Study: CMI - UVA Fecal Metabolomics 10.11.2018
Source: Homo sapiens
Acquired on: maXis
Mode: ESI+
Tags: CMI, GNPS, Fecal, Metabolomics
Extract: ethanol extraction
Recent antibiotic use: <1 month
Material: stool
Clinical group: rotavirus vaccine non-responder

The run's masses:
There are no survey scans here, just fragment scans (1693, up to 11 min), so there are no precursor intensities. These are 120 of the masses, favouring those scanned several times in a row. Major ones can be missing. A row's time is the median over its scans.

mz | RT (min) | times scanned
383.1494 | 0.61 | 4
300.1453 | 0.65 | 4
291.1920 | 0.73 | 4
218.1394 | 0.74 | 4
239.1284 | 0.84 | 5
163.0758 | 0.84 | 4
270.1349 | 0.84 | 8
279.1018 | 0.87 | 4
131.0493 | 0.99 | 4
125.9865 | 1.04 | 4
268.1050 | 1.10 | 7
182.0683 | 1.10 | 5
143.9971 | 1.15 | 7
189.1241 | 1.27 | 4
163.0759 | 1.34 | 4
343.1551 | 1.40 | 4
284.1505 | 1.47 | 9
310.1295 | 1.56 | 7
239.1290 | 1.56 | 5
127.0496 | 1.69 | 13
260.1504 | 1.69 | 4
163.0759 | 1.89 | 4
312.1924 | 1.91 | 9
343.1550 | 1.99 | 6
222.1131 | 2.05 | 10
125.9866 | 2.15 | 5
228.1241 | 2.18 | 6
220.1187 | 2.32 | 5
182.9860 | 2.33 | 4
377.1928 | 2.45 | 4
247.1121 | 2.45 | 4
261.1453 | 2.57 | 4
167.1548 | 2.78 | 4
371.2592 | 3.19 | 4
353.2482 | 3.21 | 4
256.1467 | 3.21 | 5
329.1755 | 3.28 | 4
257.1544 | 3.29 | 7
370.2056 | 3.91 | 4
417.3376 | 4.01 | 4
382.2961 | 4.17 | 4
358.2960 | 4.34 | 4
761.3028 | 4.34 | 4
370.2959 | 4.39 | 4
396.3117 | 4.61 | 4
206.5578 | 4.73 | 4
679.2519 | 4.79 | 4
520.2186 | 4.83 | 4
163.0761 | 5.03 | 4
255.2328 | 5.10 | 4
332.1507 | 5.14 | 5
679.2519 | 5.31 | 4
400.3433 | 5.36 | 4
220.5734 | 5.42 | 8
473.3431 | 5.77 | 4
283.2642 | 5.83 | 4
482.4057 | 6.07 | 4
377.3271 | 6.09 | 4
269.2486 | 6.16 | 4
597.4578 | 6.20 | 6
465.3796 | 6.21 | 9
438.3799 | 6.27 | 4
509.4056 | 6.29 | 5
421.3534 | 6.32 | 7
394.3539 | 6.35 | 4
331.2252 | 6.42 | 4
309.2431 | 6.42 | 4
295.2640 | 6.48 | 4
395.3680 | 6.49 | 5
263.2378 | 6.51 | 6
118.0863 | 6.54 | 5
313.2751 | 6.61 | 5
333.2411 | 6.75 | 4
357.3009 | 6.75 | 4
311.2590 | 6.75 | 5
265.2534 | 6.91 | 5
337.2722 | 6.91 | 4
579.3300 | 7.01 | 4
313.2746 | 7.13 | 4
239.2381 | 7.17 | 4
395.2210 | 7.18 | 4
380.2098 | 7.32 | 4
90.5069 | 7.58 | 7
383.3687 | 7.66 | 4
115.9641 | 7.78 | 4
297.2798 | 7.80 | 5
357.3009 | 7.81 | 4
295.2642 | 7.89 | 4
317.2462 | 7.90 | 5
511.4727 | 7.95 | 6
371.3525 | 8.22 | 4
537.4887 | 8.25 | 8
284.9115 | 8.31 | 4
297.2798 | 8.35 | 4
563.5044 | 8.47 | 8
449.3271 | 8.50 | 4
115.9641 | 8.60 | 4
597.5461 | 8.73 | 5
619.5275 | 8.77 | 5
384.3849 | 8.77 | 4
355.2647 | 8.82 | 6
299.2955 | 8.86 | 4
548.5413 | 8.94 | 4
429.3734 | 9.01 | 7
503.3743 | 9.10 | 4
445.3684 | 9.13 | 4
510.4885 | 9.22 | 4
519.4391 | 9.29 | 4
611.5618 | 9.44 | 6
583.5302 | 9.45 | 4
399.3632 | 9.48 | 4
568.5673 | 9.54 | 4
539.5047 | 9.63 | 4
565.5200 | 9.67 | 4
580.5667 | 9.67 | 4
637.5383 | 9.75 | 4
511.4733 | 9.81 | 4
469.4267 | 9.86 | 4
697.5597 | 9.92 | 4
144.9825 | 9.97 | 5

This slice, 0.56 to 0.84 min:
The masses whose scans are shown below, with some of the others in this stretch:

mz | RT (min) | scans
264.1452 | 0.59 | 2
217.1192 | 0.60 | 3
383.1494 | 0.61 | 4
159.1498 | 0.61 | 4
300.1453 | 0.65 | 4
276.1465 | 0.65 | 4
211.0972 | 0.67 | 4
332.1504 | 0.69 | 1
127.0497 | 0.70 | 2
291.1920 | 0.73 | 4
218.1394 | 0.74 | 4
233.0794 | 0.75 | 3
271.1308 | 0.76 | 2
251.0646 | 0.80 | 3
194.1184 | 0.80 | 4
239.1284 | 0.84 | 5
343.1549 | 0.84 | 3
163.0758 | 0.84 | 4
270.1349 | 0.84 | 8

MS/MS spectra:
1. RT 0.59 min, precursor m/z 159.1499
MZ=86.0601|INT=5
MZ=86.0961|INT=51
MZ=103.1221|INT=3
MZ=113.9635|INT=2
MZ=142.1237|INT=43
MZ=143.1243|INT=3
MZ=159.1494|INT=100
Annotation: Tentatively C3:0 Cadaverine, CCC(=O)NCCCCCN (C8H18N2O, [M+H]+). This scan alone may not settle the call. Estimated probability 0.61.
Peak assignments:
- 86.0601 C4H8NO+
- 86.0961 C5H12N+
- 142.1237 C8H16NO+
- 159.1494 precursor
Structure candidates for C8H18N2O [M+H]+, most likely first:
- 61% C3:0 Cadaverine, CCC(=O)NCCCCCN
- 39% something else

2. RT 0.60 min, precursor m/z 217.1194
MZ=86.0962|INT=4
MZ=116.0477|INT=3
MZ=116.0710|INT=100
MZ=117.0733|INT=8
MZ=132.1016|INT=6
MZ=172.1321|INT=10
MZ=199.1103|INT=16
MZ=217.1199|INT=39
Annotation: C9H17N2O4+; most likely C9H16N2O4 as [M+H]+. No structure assigned. This scan alone may not settle the call. Estimated probability 0.76.
Peak assignments:
- 116.0710 C5H10NO2+
- 132.1016 C6H14NO2+
- 217.1199 precursor

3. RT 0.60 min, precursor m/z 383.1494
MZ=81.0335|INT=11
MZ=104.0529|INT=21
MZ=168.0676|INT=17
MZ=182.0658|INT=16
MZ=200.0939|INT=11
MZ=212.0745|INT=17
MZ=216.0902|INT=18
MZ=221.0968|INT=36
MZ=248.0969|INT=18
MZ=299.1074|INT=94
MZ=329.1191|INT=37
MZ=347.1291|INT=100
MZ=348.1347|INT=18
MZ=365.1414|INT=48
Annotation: Tentative composition C14H27N2O8S+. Estimated probability 0.64.
Peak assignments:
- 81.0335 C5H5O+
- 104.0529 C4H10NS+
- 168.0676 C11H8N2+•
- 182.0658 C5H12NO6+
- 200.0939 C12H12N2O+•
- 216.0902 C12H12N2O2+•
- 221.0968 C8H17N2O3S+
- 299.1074 C13H19N2O4S+
- 347.1291 C14H23N2O6S+
Structure candidates for C14H26N2O8S [M+H]+, most likely first:
- 11% CSCCC(NCC(=O)C(O)C(O)C(O)CO)C(=O)NC(C)C(=O)O (in silico)
- 89% something else

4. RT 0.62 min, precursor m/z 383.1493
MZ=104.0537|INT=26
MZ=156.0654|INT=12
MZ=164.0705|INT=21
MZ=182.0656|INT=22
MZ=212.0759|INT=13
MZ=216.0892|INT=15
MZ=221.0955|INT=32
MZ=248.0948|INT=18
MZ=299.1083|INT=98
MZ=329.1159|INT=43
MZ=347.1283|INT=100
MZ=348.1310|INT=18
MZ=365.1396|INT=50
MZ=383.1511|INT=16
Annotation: Tentative composition C14H27N2O8S+. Estimated probability 0.64.
Peak assignments:
- 104.0537 C4H10NS+
- 156.0654 C7H10NO3+
- 164.0705 C9H10NO2+
- 182.0656 C5H12NO6+
- 212.0759 C6H14NO7+
- 216.0892 C12H12N2O2+•
- 221.0955 C8H17N2O3S+
- 248.0948 C10H18NO4S+
- 329.1159 C14H21N2O5S+
- 347.1283 C14H23N2O6S+
- 365.1396 C14H25N2O7S+
- 383.1511 precursor
Structure candidates for C14H26N2O8S [M+H]+, most likely first:
- 11% CSCCC(NCC(=O)C(O)C(O)C(O)CO)C(=O)NC(C)C(=O)O (in silico)
- 89% something else

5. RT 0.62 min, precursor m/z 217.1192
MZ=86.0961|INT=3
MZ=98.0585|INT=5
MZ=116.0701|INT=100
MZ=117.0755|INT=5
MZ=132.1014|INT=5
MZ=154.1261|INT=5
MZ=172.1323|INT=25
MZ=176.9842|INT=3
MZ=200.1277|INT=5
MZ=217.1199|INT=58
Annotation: C9H17N2O4+; most likely C9H16N2O4 as [M+H]+. No structure assigned. Estimated probability 0.82. Likely class: Carboxylic acids and derivatives.
Peak assignments:
- 116.0701 C5H10NO2+
- 132.1014 C6H14NO2+
- 217.1199 precursor

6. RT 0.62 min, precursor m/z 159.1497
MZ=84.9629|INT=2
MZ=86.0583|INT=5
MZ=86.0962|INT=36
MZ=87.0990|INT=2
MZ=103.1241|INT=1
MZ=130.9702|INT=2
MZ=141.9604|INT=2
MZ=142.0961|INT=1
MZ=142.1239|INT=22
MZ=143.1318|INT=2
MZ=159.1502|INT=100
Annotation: Tentatively C3:0 Cadaverine, CCC(=O)NCCCCCN (C8H18N2O, [M+H]+). This scan alone may not settle the call. Estimated probability 0.61.
Peak assignments:
- 86.0962 C5H12N+
- 142.1239 C8H16NO+
- 159.1502 precursor
Structure candidates for C8H18N2O [M+H]+, most likely first:
- 61% C3:0 Cadaverine, CCC(=O)NCCCCCN
- 39% something else

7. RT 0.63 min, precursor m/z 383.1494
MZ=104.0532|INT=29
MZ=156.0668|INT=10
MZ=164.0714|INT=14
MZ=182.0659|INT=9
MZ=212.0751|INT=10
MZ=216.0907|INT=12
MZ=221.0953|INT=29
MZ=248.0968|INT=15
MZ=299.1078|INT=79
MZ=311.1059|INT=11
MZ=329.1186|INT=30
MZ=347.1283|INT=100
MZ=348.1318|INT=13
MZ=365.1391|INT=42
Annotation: Tentative composition C14H27N2O8S+. Estimated probability 0.64.
Peak assignments:
- 104.0532 C4H10NS+
- 164.0714 C9H10NO2+
- 182.0659 C5H12NO6+
- 216.0907 C12H12N2O2+•
- 221.0953 C8H17N2O3S+
- 248.0968 C10H18NO4S+
- 299.1078 C13H19N2O4S+
- 311.1059 C14H19N2O4S+
- 329.1186 C14H21N2O5S+
- 347.1283 C14H23N2O6S+
- 365.1391 C14H25N2O7S+
Structure candidates for C14H26N2O8S [M+H]+, most likely first:
- 11% CSCCC(NCC(=O)C(O)C(O)C(O)CO)C(=O)NC(C)C(=O)O (in silico)
- 89% something else

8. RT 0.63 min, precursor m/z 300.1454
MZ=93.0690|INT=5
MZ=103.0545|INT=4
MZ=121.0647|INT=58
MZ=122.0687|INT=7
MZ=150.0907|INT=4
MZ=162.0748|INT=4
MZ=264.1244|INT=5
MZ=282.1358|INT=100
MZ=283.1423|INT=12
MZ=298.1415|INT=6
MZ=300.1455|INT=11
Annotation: Tentative composition C14H22NO6+. This scan alone may not settle the call.

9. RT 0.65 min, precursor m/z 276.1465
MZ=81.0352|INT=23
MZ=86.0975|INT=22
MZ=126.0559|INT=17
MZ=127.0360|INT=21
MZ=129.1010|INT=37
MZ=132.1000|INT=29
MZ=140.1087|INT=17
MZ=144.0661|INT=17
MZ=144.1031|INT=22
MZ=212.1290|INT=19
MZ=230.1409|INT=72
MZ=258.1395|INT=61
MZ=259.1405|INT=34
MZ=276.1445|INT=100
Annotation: Ion formula C12H22NO6+; adduct and structure open. This scan alone may not settle the call.

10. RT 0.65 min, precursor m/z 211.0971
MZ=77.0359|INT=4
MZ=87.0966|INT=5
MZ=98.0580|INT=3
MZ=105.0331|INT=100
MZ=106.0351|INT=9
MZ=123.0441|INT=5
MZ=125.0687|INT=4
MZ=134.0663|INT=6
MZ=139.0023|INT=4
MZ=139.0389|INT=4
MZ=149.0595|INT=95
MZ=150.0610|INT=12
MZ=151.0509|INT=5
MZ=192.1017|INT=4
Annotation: C11H15O4+; most likely C11H14O4 as [M+H]+. No structure assigned. This scan alone may not settle the call. Estimated probability 0.90.
Peak assignments:
- 105.0331 C7H5O+
- 123.0441 C7H7O2+
- 139.0389 C7H7O3+
- 149.0595 C9H9O2+
Structure candidates for C11H14O4 [M+H]+, most likely first:
- 35% 2-(2-Hydroxyethoxy)ethyl benzoate, O=C(OCCOCCO)c1ccccc1
- 14% 2-(methoxymethoxy)ethyl benzoate, COCOCCOC(=O)c1ccccc1
- 51% something else

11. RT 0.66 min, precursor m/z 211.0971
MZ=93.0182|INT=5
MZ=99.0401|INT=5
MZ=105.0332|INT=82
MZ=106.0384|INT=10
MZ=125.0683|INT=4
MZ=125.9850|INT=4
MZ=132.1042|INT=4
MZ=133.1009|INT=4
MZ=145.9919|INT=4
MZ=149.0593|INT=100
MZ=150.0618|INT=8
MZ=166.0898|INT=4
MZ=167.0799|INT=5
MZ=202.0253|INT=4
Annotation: C11H15O4+; most likely C11H14O4 as [M+H]+. No structure assigned. This scan alone may not settle the call. Estimated probability 0.90.
Peak assignments:
- 93.0182 C2H5O4+
- 105.0332 C7H5O+
- 133.1009 C10H13+
- 149.0593 C9H9O2+
Structure candidates for C11H14O4 [M+H]+, most likely first:
- 35% 2-(2-Hydroxyethoxy)ethyl benzoate, O=C(OCCOCCO)c1ccccc1
- 14% 2-(methoxymethoxy)ethyl benzoate, COCOCCOC(=O)c1ccccc1
- 51% something else

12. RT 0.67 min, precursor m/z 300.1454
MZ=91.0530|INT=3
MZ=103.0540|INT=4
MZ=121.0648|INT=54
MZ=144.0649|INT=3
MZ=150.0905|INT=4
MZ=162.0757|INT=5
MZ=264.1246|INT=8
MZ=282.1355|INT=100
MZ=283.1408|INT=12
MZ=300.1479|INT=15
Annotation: Tentative composition C14H22NO6+. This scan alone may not settle the call.

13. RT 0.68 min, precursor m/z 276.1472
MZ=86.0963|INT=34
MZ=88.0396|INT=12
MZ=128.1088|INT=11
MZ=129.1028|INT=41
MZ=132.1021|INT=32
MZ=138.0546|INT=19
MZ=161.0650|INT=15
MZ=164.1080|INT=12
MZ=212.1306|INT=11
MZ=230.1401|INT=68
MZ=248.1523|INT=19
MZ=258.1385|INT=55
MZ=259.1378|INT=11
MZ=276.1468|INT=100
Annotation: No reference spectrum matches. No confident formula. Neutral losses: CO to 248.1523, CH2O2 + H2O to 212.1306. By mass alone: 132.1021 C6H14NO2+, 129.1028 C6H13N2O+, 88.0396 C3H6NO2+, 86.0963 C5H12N+. Often a marker: 86.0963 (leucine or isoleucine immonium); isomers are possible.

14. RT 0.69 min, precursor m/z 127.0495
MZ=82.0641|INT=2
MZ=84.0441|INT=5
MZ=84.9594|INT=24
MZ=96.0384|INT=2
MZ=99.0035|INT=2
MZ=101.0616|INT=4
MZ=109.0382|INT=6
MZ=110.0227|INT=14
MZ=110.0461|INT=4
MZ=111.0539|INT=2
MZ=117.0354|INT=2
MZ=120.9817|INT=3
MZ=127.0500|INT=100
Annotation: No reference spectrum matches. No confident formula. Neutral losses: NH3 to 110.0227, H2O to 109.0382, HNCO to 84.0441. By mass alone: 84.0441 C4H6NO+. Often a marker: 84.0441 (glutamate or glutamine fragment); isomers are possible.

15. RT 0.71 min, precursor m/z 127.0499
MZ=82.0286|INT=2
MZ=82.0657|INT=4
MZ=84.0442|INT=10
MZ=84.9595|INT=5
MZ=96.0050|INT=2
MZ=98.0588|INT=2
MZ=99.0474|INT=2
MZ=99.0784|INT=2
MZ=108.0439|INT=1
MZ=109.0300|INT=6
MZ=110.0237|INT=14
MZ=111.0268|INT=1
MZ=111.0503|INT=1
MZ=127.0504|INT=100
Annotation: C5H7N2O2+; most likely C5H6N2O2 as [M+H]+. No structure assigned. Estimated probability 0.90.
Peak assignments:
- 82.0286 C4H4NO+
- 84.0442 C4H6NO+
- 110.0237 C5H4NO2+
- 127.0504 precursor
Structure candidates for C5H6N2O2 [M+H]+, most likely first:
- 18% Thymine, Cc1cnc(O)nc1O
- 82% something else

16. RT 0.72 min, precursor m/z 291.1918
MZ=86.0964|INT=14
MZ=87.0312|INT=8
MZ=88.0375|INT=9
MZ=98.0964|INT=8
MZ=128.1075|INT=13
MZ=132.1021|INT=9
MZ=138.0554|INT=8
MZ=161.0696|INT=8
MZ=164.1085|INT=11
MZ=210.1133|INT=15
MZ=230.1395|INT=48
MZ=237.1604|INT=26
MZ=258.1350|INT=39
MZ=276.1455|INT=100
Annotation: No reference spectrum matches. No confident formula. Neutral losses: 3 H2O to 237.1604. By mass alone: 132.1021 C6H14NO2+, 128.1075 C7H14NO+, 98.0964 C6H12N+, 86.0964 C5H12N+.

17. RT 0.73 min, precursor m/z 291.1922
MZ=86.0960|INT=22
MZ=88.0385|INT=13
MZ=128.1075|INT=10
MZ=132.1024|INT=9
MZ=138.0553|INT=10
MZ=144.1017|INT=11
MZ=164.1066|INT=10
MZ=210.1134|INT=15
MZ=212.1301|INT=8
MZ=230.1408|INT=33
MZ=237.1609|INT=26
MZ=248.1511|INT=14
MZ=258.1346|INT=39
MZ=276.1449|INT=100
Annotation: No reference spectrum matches. No confident formula. Neutral losses: 3 H2O to 237.1609. By mass alone: 132.1024 C6H14NO2+, 128.1075 C7H14NO+, 86.0960 C5H12N+. Often a marker: 86.0960 (leucine or isoleucine immonium); isomers are possible.

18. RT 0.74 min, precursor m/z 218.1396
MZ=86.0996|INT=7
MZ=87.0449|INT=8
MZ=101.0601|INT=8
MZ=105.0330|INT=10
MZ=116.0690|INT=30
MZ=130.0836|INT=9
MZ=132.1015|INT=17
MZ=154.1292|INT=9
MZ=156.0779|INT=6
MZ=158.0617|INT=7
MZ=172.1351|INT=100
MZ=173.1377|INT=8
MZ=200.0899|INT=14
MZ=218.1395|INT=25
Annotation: Ion formula C10H20NO4+; adduct and structure open.

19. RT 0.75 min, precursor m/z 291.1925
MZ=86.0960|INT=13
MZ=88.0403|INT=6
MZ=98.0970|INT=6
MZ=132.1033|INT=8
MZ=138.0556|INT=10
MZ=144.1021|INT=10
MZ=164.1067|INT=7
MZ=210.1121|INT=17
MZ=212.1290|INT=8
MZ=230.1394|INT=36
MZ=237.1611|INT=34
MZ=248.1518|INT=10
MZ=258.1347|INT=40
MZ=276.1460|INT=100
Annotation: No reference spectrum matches. No confident formula. Neutral losses: 3 H2O to 237.1611. By mass alone: 144.1021 C7H14NO2+, 98.0970 C6H12N+, 86.0960 C5H12N+.

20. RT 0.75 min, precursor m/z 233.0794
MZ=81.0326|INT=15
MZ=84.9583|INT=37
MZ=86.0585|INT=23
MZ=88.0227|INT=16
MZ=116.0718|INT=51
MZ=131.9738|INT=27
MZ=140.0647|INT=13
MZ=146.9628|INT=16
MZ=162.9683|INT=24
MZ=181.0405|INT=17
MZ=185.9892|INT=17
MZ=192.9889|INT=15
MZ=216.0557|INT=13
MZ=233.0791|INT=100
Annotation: Ion formula C11H14NaO4+; adduct and structure open. Another ion of the same compound would help confirm this. Some main peaks are unassigned, so the spectrum may be mixed.

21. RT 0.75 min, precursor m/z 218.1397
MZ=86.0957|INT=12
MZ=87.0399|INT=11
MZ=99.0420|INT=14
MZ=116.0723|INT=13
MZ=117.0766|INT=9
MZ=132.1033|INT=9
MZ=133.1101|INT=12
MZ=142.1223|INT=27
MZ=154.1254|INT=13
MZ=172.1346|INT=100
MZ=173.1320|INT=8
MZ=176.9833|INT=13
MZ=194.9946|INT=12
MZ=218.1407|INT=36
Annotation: Ion formula C10H20NO4+; adduct and structure open.

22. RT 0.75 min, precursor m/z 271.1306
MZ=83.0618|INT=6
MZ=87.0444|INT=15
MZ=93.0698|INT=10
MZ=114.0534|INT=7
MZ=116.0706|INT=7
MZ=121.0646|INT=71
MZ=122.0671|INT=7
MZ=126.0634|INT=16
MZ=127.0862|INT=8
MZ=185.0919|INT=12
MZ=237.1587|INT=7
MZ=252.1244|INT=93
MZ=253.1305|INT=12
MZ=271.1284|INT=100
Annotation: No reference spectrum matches. No confident formula. By mass alone: 116.0706 C5H10NO2+, 93.0698 C7H9+, 87.0444 C4H7O2+.

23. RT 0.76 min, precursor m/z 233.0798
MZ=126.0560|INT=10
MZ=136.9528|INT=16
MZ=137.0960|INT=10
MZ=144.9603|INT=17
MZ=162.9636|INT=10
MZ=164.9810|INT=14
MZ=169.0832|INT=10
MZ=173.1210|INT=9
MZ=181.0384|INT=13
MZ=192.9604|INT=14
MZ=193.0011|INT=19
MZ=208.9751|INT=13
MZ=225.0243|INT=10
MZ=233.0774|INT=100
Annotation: Tentative composition C11H14NaO4+. Another ion of the same compound would help confirm this.

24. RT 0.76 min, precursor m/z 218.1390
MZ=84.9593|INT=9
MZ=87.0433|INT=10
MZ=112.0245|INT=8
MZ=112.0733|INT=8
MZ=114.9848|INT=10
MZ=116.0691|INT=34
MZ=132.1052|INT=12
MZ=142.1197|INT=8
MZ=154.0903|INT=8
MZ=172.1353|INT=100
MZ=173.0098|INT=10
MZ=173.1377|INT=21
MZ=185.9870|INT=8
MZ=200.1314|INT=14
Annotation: Tentative composition C10H20NO4+.

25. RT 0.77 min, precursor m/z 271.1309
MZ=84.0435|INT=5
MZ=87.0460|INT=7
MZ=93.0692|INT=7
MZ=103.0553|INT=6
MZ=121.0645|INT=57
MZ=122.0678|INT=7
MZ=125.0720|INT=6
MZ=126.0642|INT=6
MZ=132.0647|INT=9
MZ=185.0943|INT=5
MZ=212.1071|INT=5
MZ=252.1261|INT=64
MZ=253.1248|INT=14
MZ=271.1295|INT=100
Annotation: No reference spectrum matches. No confident formula. By mass alone: 93.0692 C7H9+.

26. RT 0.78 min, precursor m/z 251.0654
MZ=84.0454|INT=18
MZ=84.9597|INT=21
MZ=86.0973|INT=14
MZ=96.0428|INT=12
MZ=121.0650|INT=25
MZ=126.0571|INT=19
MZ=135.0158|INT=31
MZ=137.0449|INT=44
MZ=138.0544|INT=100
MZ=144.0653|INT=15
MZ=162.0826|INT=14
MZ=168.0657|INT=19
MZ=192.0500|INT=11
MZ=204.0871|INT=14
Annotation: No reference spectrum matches. No confident formula. By mass alone: 144.0653 C6H10NO3+, 121.0650 C8H9O+.

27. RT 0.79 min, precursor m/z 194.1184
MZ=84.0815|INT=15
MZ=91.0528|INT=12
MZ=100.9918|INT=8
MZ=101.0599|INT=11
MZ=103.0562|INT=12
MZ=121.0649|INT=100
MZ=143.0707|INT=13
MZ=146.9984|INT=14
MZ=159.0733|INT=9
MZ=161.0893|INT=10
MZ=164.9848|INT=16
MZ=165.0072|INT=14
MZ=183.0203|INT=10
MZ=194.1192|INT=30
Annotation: C11H16NO2+; most likely C11H15NO2 as [M+H]+. No structure assigned. Estimated probability 0.77.
Peak assignments:
- 84.0815 C5H10N+
- 101.0599 C5H9O2+
- 121.0649 C8H9O+
- 194.1192 precursor

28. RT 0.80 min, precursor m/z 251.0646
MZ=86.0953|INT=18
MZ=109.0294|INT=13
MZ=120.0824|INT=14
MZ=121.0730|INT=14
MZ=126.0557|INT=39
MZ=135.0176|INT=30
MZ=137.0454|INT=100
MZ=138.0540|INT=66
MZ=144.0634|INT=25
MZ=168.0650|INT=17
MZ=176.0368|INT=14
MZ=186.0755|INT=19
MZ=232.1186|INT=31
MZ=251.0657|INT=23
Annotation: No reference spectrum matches. No confident formula. By mass alone: 126.0557 C6H8NO2+.

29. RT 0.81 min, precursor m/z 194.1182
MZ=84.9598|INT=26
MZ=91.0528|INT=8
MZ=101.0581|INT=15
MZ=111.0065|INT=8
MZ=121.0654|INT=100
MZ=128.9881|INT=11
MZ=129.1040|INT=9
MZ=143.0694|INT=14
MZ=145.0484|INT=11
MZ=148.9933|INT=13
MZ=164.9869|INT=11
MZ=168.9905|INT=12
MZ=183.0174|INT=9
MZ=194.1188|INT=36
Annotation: Ion formula C11H16NO2+; adduct and structure open.

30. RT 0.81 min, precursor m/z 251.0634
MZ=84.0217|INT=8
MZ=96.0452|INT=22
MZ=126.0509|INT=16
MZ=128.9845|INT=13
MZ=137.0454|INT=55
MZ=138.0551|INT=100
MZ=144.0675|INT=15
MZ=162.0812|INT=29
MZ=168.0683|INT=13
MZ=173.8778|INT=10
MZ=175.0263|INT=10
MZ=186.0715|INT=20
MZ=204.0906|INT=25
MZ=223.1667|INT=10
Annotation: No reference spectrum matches. No confident formula. By mass alone: 138.0551 C7H8NO2+, 96.0452 C5H6NO+.

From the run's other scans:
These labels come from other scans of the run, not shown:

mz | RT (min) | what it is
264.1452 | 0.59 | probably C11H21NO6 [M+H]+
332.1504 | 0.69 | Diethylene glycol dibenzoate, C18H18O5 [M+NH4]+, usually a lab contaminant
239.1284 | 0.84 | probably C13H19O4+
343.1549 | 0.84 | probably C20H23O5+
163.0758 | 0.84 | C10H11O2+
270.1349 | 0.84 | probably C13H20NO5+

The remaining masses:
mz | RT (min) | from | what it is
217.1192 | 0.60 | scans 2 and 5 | probably C9H16N2O4 [M+H]+
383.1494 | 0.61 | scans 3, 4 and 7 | tentatively C14H27N2O8S+
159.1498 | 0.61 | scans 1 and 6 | tentatively C3:0 Cadaverine, C8H18N2O [M+H]+
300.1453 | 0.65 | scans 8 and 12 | tentatively C14H22NO6+
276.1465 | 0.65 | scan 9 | probably C12H22NO6+
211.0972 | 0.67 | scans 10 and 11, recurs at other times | probably C11H14O4 [M+H]+ (perhaps background, or a peak's tail)
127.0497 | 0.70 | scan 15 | probably C5H6N2O2 [M+H]+
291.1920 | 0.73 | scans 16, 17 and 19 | unknown
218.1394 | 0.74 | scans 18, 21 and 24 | probably C10H20NO4+
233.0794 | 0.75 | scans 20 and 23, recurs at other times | probably C11H14NaO4+ (the spectrum may be mixed) (perhaps background, or a peak's tail)
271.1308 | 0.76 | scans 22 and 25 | unknown
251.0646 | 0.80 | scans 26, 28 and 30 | unknown
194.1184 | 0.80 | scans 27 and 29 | probably C11H15NO2 [M+H]+